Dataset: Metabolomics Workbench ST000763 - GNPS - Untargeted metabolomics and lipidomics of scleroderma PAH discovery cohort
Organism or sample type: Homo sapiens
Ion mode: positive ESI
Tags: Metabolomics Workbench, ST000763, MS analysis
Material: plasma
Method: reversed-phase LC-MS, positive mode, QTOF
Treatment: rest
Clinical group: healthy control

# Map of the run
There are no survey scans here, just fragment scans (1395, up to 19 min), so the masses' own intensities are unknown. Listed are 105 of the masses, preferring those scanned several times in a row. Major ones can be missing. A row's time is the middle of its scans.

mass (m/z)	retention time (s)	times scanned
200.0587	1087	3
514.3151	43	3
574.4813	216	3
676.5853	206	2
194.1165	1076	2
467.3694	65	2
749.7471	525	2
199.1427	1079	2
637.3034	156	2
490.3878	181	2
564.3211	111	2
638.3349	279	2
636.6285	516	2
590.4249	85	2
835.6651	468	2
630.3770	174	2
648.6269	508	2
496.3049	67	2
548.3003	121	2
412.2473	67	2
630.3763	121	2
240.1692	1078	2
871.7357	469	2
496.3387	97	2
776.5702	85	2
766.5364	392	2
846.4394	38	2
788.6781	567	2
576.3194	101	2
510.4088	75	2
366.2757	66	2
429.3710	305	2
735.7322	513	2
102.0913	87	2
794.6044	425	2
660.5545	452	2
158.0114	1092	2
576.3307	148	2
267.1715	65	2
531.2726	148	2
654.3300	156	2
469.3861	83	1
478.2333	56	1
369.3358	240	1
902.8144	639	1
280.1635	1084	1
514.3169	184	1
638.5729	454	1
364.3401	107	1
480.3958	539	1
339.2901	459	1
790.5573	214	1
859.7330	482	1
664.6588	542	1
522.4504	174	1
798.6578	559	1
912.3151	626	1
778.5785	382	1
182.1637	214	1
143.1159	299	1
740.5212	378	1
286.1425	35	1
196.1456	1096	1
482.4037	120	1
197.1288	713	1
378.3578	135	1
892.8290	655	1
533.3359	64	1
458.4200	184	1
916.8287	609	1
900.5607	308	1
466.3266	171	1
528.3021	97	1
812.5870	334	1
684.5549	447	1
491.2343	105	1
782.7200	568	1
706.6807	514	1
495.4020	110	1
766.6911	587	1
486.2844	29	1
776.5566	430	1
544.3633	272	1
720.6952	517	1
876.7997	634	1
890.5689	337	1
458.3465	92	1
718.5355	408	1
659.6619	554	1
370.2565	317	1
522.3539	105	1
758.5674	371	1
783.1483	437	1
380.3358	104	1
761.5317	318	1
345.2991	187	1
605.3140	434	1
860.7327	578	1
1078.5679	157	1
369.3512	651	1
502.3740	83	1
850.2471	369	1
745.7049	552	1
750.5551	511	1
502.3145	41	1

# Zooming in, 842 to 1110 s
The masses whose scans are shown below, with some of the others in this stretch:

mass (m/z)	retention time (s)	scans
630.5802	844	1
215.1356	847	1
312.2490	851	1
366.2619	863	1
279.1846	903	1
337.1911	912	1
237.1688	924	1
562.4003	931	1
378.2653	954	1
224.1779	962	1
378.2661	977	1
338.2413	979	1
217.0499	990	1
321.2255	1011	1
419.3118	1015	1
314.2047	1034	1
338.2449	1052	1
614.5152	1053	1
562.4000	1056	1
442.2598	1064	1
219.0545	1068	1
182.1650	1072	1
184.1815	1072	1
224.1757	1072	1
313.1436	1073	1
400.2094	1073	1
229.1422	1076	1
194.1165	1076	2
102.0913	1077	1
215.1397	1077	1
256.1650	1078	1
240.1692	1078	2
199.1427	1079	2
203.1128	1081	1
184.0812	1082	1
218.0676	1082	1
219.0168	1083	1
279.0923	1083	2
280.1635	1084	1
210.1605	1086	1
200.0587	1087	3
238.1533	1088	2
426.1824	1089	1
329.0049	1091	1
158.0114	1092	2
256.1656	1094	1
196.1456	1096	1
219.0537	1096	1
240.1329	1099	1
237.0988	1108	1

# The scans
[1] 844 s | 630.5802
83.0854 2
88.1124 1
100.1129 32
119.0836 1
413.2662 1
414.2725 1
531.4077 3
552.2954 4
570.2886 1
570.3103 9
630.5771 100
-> Formula candidates: C41H76NO3+ 0.56. Under C41H76NO3+: fragments: 100.1129 C6H14N+, 83.0854 C6H11+. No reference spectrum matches.

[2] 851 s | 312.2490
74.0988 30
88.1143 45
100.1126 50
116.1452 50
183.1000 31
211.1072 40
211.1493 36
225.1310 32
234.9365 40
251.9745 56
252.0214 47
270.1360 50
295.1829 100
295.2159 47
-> Low-mass fragments fit 100.1126 C6H14N+. No formula scored well. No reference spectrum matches.

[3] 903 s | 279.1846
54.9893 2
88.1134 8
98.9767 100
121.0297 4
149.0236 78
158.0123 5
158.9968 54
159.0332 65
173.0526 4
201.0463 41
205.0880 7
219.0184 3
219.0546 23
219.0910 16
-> Reads as calcium adduct ion (CaC12H31O4+). Confidence 0.51.

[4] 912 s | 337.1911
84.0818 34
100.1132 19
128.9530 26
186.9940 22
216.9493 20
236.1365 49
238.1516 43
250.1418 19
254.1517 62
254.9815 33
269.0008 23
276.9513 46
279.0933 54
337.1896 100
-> Low-mass fragments fit 84.0818 C5H10N+. Commonly read as 84.0818 (lysine or pipecolate immonium), though other structures fit. No formula scored well. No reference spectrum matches.

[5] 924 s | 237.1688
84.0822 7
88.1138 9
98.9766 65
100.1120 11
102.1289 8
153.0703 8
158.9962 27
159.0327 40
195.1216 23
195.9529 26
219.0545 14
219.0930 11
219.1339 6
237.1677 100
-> Neutral losses: C3H6 to 195.1216. Low-mass fragments fit 100.1120 C6H14N+. No formula scored well. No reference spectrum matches.

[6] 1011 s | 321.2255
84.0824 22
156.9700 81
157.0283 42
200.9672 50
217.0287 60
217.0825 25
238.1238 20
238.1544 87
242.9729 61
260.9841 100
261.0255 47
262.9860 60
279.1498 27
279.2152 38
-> Neutral losses: C2H2O to 279.2152. No formula scored well. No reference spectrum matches.

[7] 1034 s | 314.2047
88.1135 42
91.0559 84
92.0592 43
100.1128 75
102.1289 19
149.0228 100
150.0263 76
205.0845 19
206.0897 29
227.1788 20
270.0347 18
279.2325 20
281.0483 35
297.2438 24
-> Low-mass fragments fit 100.1128 C6H14N+. No formula scored well. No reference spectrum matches.

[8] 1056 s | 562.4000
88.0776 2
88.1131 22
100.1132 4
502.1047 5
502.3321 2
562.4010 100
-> Low-mass fragments fit 100.1132 C6H14N+, 88.1131 C5H14N+. No formula scored well. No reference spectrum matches.

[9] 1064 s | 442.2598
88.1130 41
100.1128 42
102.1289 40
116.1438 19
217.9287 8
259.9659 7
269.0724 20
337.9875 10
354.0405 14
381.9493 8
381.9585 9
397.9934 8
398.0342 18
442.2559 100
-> Low-mass fragments fit 116.1438 C7H18N+, 100.1128 C6H14N+, 88.1130 C5H14N+. No formula scored well. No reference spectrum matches.

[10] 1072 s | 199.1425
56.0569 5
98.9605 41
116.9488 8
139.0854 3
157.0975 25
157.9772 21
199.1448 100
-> Ion formula probably C10H19N2O2+.

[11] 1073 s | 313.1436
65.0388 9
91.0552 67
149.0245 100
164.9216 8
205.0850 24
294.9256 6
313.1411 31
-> Composition C19H21O4+; not identified further. A better scan would help confirm this.

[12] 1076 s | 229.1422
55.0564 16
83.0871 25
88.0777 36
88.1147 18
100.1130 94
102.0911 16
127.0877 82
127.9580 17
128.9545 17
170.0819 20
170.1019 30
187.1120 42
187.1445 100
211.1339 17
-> Low-mass fragments fit 170.0819 C8H12NO3+, 100.1130 C6H14N+. No formula scored well. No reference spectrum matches.

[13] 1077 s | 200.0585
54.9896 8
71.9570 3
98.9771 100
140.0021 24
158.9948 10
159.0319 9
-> Reads as calcium adduct ion (CaC7H14NO3+). Confidence 0.58.

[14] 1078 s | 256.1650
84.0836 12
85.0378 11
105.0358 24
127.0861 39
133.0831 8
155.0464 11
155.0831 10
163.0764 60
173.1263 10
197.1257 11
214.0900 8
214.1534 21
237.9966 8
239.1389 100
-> Neutral losses: NH3 to 239.1389. Formula candidates: C12H22N3O3+ 0.72. Top candidate: [M+H]+ of C12H21N3O3. Under C12H22N3O3+: peaks explained: 239.1389 C12H19N2O3+, 163.0764 C10H11O2+, 127.0861 C6H11N2O+. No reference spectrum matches.

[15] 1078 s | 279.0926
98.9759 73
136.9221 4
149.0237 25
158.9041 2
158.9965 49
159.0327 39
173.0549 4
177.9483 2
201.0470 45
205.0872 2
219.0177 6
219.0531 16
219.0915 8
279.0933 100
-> Composition C18H16OP+; not identified further. Much of the strong signal is not assigned to this ion.

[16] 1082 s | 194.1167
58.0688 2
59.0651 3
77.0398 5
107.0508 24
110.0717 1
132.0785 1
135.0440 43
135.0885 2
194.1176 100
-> Composition C11H16NO2+; not identified further. A better scan would help confirm this. Confidence 0.94.
Peaks:
194.1176: C11H16NO2+ precursor
135.0440: C8H7O2+

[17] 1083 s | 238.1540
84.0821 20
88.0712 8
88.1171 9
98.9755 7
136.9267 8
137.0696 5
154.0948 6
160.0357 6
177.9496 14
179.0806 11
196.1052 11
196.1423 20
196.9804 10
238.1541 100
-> Ion formula probably C12H20N3O2+. This ion alone may not settle the call.

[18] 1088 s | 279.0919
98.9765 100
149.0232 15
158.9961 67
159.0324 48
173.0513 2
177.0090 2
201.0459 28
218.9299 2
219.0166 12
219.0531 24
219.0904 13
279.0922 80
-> Composition C18H16OP+; not identified further. Much of the strong signal is not assigned to this ion.

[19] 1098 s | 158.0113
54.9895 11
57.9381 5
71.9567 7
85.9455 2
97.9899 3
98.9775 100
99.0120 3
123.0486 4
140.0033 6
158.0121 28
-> Reads as inorganic or metal-containing ion. Confidence 0.80.

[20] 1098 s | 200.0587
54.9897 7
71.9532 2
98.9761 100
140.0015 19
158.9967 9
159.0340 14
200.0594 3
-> Reads as calcium adduct ion (CaC7H14NO3+). Confidence 0.58.

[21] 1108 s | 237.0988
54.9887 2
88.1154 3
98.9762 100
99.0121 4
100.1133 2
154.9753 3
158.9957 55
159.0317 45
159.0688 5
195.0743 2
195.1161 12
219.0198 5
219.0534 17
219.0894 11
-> Reads as metal adduct ion. Confidence 0.64.

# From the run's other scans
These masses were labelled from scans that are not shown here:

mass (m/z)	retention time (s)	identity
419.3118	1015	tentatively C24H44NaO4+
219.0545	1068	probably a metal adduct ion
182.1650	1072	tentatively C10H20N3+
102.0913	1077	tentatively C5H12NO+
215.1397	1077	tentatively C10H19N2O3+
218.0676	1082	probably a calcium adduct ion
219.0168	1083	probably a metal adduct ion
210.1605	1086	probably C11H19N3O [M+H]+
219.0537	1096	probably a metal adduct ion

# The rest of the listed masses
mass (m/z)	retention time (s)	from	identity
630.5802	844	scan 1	unknown
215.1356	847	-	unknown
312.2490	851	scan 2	unknown
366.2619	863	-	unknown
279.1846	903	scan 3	probably a calcium adduct ion
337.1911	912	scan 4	unknown
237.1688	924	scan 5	unknown
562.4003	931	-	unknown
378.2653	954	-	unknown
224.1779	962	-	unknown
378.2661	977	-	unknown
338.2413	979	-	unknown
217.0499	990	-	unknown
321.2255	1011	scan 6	unknown
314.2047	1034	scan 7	unknown
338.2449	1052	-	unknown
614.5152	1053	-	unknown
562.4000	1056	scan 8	unknown
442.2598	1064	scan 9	unknown
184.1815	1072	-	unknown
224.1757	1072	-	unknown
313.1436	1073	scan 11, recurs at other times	probably C19H21O4+ (perhaps background, or a peak's tail)
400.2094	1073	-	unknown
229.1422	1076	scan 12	unknown
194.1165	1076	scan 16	probably C11H16NO2+
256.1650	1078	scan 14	unknown
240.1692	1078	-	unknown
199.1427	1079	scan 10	tentatively C10H19N2O2+
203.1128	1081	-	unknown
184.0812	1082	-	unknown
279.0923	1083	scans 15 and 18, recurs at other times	probably C18H16OP+ (the spectrum may be mixed) (perhaps background, or a peak's tail)
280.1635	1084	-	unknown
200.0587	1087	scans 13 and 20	probably a calcium adduct ion
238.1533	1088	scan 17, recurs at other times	tentatively C12H20N3O2+ (perhaps background, or a peak's tail)
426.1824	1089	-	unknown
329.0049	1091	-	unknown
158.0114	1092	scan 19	probably an inorganic or metal-containing ion
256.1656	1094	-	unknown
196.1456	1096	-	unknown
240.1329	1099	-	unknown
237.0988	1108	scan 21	probably a metal adduct ion